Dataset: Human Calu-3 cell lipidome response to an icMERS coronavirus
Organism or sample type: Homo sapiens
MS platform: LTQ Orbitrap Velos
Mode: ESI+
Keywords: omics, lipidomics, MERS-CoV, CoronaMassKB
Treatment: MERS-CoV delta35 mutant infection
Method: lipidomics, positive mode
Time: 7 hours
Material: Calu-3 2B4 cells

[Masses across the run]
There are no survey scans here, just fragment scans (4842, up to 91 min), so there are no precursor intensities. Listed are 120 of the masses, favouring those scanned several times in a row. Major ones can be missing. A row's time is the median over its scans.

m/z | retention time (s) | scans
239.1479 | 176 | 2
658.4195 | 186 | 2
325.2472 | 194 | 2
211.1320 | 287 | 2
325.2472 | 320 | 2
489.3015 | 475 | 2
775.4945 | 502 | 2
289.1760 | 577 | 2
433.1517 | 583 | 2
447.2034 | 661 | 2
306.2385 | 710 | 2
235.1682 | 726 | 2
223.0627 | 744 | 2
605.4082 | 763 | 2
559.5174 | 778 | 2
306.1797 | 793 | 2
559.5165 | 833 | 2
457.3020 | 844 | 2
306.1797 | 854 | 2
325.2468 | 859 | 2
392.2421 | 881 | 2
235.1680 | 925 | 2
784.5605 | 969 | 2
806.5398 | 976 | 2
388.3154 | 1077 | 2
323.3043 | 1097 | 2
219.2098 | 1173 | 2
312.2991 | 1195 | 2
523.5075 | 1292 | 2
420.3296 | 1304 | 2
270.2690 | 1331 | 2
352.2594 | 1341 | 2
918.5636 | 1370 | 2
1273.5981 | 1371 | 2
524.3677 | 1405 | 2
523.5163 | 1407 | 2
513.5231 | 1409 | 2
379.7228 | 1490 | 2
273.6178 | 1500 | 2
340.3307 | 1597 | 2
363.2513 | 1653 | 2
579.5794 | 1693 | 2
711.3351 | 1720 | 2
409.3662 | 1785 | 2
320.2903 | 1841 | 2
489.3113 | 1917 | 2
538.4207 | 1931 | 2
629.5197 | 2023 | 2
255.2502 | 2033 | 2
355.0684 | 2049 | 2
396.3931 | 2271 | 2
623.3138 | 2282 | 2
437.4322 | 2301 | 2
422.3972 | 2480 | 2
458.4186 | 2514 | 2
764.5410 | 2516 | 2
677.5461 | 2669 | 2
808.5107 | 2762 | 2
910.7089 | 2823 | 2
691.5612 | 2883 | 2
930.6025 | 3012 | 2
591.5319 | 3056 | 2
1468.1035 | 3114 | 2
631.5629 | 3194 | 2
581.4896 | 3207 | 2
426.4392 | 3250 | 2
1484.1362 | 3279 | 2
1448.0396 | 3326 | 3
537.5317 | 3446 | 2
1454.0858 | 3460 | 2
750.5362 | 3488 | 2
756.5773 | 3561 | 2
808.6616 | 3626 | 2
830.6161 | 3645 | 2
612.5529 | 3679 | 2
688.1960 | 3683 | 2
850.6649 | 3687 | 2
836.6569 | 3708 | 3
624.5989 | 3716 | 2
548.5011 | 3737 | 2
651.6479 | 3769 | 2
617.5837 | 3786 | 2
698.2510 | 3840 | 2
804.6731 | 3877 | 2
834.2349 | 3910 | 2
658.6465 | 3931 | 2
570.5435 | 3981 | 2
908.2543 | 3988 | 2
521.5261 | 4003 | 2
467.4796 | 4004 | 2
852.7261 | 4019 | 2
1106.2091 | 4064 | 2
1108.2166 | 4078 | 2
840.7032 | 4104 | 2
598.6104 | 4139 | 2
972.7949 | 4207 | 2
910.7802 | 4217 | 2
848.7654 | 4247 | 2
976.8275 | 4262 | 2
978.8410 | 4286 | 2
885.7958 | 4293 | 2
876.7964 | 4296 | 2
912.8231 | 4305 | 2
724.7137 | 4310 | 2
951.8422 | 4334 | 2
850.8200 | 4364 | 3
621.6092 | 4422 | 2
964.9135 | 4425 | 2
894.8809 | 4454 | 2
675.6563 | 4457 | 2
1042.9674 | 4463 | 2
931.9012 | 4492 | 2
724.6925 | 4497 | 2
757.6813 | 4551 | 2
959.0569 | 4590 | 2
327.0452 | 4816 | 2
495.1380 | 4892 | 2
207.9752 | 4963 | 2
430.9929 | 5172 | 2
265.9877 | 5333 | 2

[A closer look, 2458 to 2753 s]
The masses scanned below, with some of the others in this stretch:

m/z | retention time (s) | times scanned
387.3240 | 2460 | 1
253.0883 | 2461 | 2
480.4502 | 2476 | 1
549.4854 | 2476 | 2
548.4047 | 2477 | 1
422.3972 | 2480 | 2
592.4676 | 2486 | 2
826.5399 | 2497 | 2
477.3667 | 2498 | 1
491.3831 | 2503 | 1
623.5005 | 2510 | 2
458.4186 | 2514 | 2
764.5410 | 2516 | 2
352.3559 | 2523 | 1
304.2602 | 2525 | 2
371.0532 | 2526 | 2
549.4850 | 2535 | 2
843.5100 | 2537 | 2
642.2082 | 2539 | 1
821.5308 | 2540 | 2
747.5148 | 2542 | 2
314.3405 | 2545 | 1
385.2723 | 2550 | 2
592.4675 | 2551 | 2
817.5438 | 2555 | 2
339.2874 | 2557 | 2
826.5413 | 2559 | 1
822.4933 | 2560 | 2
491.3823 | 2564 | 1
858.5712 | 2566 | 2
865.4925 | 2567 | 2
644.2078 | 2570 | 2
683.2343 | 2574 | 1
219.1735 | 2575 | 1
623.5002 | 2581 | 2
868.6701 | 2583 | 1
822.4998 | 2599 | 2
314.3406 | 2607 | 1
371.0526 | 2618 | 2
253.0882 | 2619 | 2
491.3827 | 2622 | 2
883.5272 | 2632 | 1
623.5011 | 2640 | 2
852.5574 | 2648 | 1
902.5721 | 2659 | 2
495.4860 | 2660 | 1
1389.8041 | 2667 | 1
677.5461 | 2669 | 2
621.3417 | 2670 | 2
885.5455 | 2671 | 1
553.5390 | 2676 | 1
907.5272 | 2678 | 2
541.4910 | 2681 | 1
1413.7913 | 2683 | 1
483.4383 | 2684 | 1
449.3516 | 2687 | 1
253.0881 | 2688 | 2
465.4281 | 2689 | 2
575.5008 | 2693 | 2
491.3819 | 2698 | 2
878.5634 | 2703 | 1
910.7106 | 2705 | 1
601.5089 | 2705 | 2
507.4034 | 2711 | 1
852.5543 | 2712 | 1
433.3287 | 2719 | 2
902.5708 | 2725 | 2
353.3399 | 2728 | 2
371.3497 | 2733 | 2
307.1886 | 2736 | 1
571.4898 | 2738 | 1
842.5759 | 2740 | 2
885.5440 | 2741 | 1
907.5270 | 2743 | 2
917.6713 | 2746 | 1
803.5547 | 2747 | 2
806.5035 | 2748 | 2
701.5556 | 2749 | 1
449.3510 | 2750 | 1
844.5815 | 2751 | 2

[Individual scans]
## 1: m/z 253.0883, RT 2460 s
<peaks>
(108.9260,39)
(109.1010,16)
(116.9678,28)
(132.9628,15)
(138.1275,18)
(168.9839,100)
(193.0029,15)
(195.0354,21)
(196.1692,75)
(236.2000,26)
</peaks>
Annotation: Fragments with one fitting formula: 109.1010 C8H13+.

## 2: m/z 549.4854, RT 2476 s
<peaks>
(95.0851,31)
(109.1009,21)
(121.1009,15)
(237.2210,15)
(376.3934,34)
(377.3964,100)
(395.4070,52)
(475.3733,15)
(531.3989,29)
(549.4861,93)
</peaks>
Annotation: Fragments with one fitting formula: 121.1009 C9H13+, 109.1009 C8H13+, 95.0851 C7H11+.

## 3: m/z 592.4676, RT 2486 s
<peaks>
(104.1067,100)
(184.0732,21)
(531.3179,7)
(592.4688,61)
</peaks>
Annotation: Ion C32H67NO6P+, likely [M+H]+ of C32H66NO6P; structure open. (p = 0.98). Class: Glycerophospholipids.
Peak formulas, by exact mass: 592.4688 = precursor; 184.0732 = C5H15NO4P+; 104.1067 = C5H14NO+

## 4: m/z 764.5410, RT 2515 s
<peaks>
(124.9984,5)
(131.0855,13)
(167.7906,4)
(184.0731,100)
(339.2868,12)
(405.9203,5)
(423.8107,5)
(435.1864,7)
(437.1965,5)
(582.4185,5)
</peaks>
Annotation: Tentatively the lipid PS 34:0 (C40H78NO10P, [M+H]+). This scan alone may not settle the call. (p = 0.65).
Peak formulas, by exact mass: 184.0731 = C5H15NO4P+; 131.0855 = C10H11+

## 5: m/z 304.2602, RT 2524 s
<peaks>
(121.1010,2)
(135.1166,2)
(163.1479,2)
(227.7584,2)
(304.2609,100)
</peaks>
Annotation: Tentatively the lipid FA 18:1 amide (C18H35NO, [M+Na]+). Another ion of the same compound would help confirm this. (p = 0.58).
Peak formulas, by exact mass: 304.2609 = precursor; 163.1479 = C12H19+; 135.1166 = C10H15+; 121.1010 = C9H13+

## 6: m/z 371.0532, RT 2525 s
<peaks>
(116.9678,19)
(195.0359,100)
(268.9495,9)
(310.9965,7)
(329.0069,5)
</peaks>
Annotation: Reads as metal adduct ion. (p = 0.78)

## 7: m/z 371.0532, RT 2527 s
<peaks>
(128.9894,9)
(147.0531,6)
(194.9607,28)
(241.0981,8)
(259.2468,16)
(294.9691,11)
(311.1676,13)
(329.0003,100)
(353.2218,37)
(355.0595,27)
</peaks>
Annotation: Reads as metal adduct ion. This scan alone may not settle the call. (p = 0.76)

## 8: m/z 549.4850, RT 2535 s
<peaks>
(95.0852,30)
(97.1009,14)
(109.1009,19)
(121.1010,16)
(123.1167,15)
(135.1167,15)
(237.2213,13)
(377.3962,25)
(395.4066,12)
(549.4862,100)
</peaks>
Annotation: Ion C35H65O4+, likely [M+H-H2O]+ of C35H66O5; structure open. (p = 0.90). Class: Glycerolipids.
Peak formulas, by exact mass: 549.4862 = precursor; 237.2213 = C16H29O+; 135.1167 = C10H15+; 123.1167 = C9H15+; 121.1010 = C9H13+; 109.1009 = C8H13+; 97.1009 = C7H13+; 95.0852 = C7H11+

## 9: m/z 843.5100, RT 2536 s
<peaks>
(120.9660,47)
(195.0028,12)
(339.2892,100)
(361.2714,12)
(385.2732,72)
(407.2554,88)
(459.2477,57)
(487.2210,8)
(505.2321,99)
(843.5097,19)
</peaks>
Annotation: Ion formula probably C46H77NaO10P+.
Peak formulas, by exact mass: 843.5097 = precursor; 487.2210 = C25H37NaO6P+; 459.2477 = C21H41NaO7P+; 385.2732 = C25H37O3+; 361.2714 = C21H38NaO3+; 339.2892 = C21H39O3+; 195.0028 = C3H9NaO6P+

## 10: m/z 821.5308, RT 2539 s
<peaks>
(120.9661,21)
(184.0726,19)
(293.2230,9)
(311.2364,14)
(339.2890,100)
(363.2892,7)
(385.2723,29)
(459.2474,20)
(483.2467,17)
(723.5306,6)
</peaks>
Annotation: Ion C46H78O10P+, likely [M+H]+ of C46H77O10P; structure open. (p = 0.77). Class: Glycerophospholipids.
Peak formulas, by exact mass: 723.5306 = C42H76O7P+; 363.2892 = C23H39O3+; 339.2890 = C21H39O3+; 311.2364 = C22H31O+; 293.2230 = C15H34O3P+

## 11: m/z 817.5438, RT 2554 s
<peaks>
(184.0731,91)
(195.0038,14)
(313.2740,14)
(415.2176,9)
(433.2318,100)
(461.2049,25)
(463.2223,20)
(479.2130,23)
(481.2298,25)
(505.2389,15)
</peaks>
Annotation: Ion formula probably C46H78N2O8P+. This scan alone may not settle the call.

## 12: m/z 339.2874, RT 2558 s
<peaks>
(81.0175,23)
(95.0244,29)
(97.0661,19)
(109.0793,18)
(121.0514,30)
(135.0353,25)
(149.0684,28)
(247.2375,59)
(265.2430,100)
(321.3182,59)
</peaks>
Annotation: Composition C21H39O3+; not identified further. This scan alone may not settle the call. Much of the strong signal is not assigned to this ion.

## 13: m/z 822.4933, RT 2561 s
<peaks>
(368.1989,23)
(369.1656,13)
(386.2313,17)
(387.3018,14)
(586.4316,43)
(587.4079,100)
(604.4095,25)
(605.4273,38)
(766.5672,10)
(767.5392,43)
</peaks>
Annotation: Ion formula probably C44H72NO13+. This scan alone may not settle the call.

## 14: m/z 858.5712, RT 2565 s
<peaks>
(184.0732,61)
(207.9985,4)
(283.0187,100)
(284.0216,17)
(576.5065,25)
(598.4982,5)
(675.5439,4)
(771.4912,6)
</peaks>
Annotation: Ion formula probably C48H81N3O8P+. Another ion of the same compound would help confirm this.

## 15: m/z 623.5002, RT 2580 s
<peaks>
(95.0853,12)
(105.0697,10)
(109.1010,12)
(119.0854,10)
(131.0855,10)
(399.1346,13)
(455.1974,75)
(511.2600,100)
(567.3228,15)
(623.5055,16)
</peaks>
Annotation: Composition C41H67O4+; not identified further. This scan alone may not settle the call. Much of the strong signal is not assigned to this ion.

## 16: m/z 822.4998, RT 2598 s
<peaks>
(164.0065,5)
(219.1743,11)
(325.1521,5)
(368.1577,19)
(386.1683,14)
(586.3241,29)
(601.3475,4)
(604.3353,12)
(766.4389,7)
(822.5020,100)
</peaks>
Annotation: Ion C48H69N3NaO7+, likely [M+Na]+ of C48H69N3O7; structure open. (p = 0.89).
Peak formulas, by exact mass: 822.5020 = precursor; 766.4389 = C44H61N3NaO7+; 601.3475 = C36H50NaO6+; 386.1683 = C18H25N3NaO5+; 368.1577 = C18H23N3NaO4+; 325.1521 = C17H22N2NaO3+; 219.1743 = C15H23O+; 164.0065 = C4H3N3NaO3+
Possible structures for C48H69N3O7 [M+Na]+ (probability): CC(C)(C)c1cc(Cn2c(=O)n(Cc3cc(C(C)(C)C)c(O)c(C(C)(C)C)c3)c(=O)n(Cc3cc(C(C)(C)C)c(O)c(C(C)(C)CO)c3)c2=O)cc(C(C)(C)C)c1O (in silico) 0.07; CC(C)(C)c1cc(Cn2c(=O)n(Cc3cc(C(C)(C)C)c(O)c(C(C)(C)C)c3)c(=O)n(C(O)c3cc(C(C)(C)C)c(O)c(C(C)(C)C)c3)c2=O)cc(C(C)(C)C)c1O (in silico) 0.04; CC(C)(C)c1cc(Cn2c(=O)n(Cc3cc(C(C)(C)C)c(O)c(C(C)(C)C)c3)c(=O)n(Cc3cc(C(C)(C)C)c(O)c(C(C)(C)C)c3O)c2=O)cc(C(C)(C)C)c1O (in silico) 0.04; something else 0.85

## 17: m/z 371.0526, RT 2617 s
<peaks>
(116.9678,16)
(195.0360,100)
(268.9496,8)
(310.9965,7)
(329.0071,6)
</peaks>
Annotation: Reads as metal adduct ion. (p = 0.78)

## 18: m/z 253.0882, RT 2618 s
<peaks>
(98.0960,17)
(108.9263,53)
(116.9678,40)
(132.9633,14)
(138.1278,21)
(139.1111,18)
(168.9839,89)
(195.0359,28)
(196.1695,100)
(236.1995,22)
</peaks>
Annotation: Not annotated.

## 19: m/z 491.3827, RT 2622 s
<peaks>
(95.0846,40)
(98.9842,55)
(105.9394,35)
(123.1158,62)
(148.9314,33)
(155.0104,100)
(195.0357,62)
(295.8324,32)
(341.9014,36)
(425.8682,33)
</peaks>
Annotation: Ion formula probably C29H51N2O4+. This scan alone may not settle the call.

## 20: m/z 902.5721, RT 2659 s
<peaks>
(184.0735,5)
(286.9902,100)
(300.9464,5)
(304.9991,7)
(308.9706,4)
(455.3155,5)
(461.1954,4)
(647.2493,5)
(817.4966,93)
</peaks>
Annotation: Ion formula probably C47H85NO13P+. Another ion of the same compound would help confirm this. (p = 0.79).
Peak formulas, by exact mass: 461.1954 = C28H29O6+; 455.3155 = C29H43O4+; 184.0735 = C5H15NO4P+

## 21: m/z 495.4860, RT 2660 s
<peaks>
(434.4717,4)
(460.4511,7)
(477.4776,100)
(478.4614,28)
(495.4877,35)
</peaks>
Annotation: Ion C31H63N2O2+, likely [M+H]+ of C31H62N2O2; structure open. (p = 0.92).
Peak formulas, by exact mass: 495.4877 = precursor; 478.4614 = C31H60NO2+; 477.4776 = C31H61N2O+; 460.4511 = C31H58NO+; 434.4717 = C30H60N+

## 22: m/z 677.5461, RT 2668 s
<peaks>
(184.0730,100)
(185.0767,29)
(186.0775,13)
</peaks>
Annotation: Reads as inorganic or metal-containing ion. This scan alone may not settle the call. (p = 0.75)

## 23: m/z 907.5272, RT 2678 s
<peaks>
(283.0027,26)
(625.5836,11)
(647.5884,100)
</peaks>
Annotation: Composition C47H81NaO13P+; not identified further. This scan alone may not settle the call.

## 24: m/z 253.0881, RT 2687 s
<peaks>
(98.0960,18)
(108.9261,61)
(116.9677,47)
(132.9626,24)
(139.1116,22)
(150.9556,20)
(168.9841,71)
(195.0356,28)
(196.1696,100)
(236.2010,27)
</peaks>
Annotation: Fragments with one fitting formula: 139.1116 C9H15O+.

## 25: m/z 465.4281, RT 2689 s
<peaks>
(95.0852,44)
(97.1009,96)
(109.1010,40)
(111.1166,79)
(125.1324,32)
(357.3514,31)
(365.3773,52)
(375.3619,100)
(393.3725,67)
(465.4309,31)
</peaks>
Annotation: Ion formula probably C30H57O3+. (p = 0.58).
Peak formulas, by exact mass: 465.4309 = precursor; 393.3725 = C26H49O2+; 375.3619 = C26H47O+; 365.3773 = C25H49O+; 125.1324 = C9H17+; 111.1166 = C8H15+; 109.1010 = C8H13+; 97.1009 = C7H13+; 95.0852 = C7H11+

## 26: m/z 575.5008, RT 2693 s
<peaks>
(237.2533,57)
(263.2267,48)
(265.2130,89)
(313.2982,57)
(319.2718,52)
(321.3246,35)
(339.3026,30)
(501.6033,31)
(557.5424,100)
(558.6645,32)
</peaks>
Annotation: Composition C37H67O4+; not identified further. This scan alone may not settle the call.

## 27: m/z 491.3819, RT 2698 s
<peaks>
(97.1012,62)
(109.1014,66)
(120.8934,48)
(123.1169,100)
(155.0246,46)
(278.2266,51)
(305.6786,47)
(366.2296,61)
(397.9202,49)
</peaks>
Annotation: Ion formula probably C29H51N2O4+. This scan alone may not settle the call. (p = 0.70).
Peak formulas, by exact mass: 123.1169 = C9H15+; 109.1014 = C8H13+; 97.1012 = C7H13+
Possible structures for C29H47NO4 [M+NH4]+ (probability): CC(=O)OC1CCC2(C)C(=C([N+](=O)[O-])CC3C2CCC2(C)C(C(C)CCCC(C)C)CCC32)C1 0.25; CC(=O)OC1CCC2(C)C(=CC([N+](=O)[O-])C3C2CCC2(C)C(C(C)CCCC(C)C)CCC32)C1 0.05; CC(=O)OC1=C([N+](=O)[O-])CC2(C)C(CCC3C2CCC2(C)C(C(C)CCCC(C)C)CCC32)C1 0.04; CC(=O)OC1CCC2(C)C(=C([N+](=O)[O-])CC3C2CCC2(C)C(CC(C)CCC(C)C)CCC32)C1 0.03; something else 0.63

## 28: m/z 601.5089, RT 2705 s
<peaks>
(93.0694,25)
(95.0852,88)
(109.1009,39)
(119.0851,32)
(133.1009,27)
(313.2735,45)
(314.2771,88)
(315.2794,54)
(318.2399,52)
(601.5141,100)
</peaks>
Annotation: Fragments with one fitting formula: 133.1009 C10H13+, 119.0851 C9H11+, 109.1009 C8H13+, 95.0852 C7H11+, 93.0694 C7H9+.

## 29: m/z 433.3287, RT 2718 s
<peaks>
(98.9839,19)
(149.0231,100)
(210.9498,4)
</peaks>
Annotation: Ion formula probably C27H45O4+. (p = 0.58).
Peak formulas, by exact mass: 149.0231 = C8H5O3+
Possible structures for C27H44O4 [M+H]+ (probability): 2-O-decyl 1-O-nonyl benzene-1,2-dicarboxylate, CCCCCCCCCCOC(=O)c1ccccc1C(=O)OCCCCCCCCC 0.16; something else 0.84

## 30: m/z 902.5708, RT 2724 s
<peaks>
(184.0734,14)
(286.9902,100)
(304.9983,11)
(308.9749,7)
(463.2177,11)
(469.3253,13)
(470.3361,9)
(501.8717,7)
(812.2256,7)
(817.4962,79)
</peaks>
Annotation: Ion formula probably C47H85NO13P+. Another ion of the same compound would help confirm this. (p = 0.89).
Peak formulas, by exact mass: 184.0734 = C5H15NO4P+

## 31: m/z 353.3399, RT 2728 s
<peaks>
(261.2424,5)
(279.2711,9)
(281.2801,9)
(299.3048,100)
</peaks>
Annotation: Ion formula probably C23H45O2+. This scan alone may not settle the call.

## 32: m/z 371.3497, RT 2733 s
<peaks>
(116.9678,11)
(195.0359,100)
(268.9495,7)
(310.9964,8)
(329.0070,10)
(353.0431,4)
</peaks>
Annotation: Ion formula probably C23H47O3+. This scan alone may not settle the call. Much of the strong signal is not assigned to this ion.

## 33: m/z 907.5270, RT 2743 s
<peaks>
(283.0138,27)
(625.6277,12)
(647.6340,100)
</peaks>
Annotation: Composition C47H81NaO13P+; not identified further. This scan alone may not settle the call. Much of the strong signal is not assigned to this ion.

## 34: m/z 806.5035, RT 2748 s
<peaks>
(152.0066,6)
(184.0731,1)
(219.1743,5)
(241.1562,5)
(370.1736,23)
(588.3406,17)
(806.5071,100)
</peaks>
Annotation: [M+Na]+ of C48H69N3O6; a weak lead is CC(C)Cc1cc(Cn2c(=O)n(Cc3cc(CC(C)C)c(O)c(C(C)(C)C)c3)c(=O)n(Cc3cc(CC(C)C)c(O)c(C(C)(C)C)c3)c2=O)cc(C(C)(C)C)c1O or something close to it. (p = 0.51). Class: Benzene and substituted derivatives.
Peak formulas, by exact mass: 806.5071 = precursor; 370.1736 = C18H25N3NaO4+; 241.1562 = C15H22NaO+; 219.1743 = C15H23O+; 152.0066 = C3H3N3NaO3+

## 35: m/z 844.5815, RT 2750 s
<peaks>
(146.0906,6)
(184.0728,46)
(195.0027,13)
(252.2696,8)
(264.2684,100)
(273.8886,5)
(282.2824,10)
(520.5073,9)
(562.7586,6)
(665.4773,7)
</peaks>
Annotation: Tentatively the lipid PE 44:8 (C49H82NO8P, [M+H]+). This scan alone may not settle the call. (p = 0.68).
Peak formulas, by exact mass: 520.5073 = C34H66NO2+; 264.2684 = C18H34N+; 184.0728 = C5H15NO4P+

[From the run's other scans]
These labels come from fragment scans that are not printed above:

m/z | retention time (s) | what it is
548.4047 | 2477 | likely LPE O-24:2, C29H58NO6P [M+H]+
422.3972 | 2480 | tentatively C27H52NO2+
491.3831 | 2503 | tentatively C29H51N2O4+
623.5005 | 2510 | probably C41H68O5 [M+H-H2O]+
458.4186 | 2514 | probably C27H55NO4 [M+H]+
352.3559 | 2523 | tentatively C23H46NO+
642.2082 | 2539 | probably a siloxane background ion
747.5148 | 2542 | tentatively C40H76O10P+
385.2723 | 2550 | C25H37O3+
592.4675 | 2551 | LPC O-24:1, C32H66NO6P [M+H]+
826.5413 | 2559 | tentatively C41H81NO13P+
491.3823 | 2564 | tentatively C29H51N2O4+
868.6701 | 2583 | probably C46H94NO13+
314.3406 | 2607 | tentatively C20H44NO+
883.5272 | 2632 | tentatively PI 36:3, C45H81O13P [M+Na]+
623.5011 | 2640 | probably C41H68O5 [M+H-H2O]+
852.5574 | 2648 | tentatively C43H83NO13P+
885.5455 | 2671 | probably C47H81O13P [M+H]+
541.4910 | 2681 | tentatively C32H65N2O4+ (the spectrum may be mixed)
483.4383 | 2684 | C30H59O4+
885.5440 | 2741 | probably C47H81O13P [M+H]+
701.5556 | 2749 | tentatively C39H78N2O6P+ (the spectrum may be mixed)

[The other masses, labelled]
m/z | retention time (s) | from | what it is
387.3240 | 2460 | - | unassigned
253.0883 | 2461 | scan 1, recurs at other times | unassigned (perhaps background, or a peak's tail)
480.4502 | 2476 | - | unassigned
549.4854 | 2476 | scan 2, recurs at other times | unassigned (perhaps background, or a peak's tail)
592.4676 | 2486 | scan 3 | probably C32H66NO6P [M+H]+
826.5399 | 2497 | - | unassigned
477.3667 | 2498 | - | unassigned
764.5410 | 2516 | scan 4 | tentatively PS 34:0, C40H78NO10P [M+H]+
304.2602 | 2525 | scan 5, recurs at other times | tentatively FA 18:1 amide, C18H35NO [M+Na]+, usually a lab contaminant (perhaps background, or a peak's tail)
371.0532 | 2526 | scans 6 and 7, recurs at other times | probably a metal adduct ion (perhaps background, or a peak's tail)
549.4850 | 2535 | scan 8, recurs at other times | probably C35H66O5 [M+H-H2O]+ (perhaps background, or a peak's tail)
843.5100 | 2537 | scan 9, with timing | probably [M+Na]+ of the molecule that gives 821.5308 (C46H77O10P)
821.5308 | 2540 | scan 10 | probably C46H77O10P [M+H]+
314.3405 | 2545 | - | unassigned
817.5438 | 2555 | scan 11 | tentatively C46H78N2O8P+
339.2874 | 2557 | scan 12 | probably C21H39O3+ (the spectrum may be mixed)
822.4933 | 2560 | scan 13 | tentatively C44H72NO13+
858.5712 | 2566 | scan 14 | tentatively C48H81N3O8P+
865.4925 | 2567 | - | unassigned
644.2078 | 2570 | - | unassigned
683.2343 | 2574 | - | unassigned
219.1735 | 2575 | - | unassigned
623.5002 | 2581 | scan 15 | probably C41H67O4+ (the spectrum may be mixed)
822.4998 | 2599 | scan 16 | probably C48H69N3O7 [M+Na]+
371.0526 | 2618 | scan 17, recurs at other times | probably a metal adduct ion (perhaps background, or a peak's tail)
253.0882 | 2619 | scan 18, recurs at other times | unassigned (perhaps background, or a peak's tail)
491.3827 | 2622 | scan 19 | tentatively C29H51N2O4+
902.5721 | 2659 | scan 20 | tentatively C47H85NO13P+
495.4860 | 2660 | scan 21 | probably C31H62N2O2 [M+H]+
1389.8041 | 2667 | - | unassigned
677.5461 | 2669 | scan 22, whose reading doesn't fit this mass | unassigned
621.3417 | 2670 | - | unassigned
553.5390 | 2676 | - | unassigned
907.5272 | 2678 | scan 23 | probably C47H81NaO13P+
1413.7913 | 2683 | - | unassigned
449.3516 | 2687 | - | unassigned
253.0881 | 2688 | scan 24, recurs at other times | unassigned (perhaps background, or a peak's tail)
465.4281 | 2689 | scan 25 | tentatively C30H57O3+
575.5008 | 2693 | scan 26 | probably C37H67O4+
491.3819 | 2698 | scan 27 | tentatively C29H51N2O4+
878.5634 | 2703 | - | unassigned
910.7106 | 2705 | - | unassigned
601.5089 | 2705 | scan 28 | unassigned
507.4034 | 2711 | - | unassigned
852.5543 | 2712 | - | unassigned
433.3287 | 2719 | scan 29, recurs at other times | tentatively C27H45O4+ (perhaps background, or a peak's tail)
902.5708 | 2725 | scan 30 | tentatively C47H85NO13P+
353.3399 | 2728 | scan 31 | tentatively C23H45O2+
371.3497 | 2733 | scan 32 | tentatively C23H47O3+ (the spectrum may be mixed)
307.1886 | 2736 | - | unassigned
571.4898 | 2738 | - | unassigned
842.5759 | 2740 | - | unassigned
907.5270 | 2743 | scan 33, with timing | probably [M+Na]+ of the molecule that gives 885.5440 (C47H81O13P)
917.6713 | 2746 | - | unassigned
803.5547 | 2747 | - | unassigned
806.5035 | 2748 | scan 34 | tentatively CC(C)Cc1cc(Cn2c(=O)n(Cc3cc(CC(C)C)c(O)c(C(C)(C)C)c3)c(=O)n(Cc3cc(CC(C)C)c(O)c(C(C)(C)C)c3)c2=O)cc(C(C)(C)C)c1O or an isomer, C48H69N3O6 [M+Na]+, usually a lab contaminant
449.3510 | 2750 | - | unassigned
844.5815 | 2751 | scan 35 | tentatively PE 44:8, C49H82NO8P [M+H]+

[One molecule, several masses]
- At 2540 s, 2 masses probably come from one molecule, C46H77O10P: 821.5308 [M+H]+ and 843.5100 [M+Na]+.
- At 2741 s, 2 masses probably come from one molecule, C47H81O13P: 885.5440 [M+H]+ and 907.5270 [M+Na]+.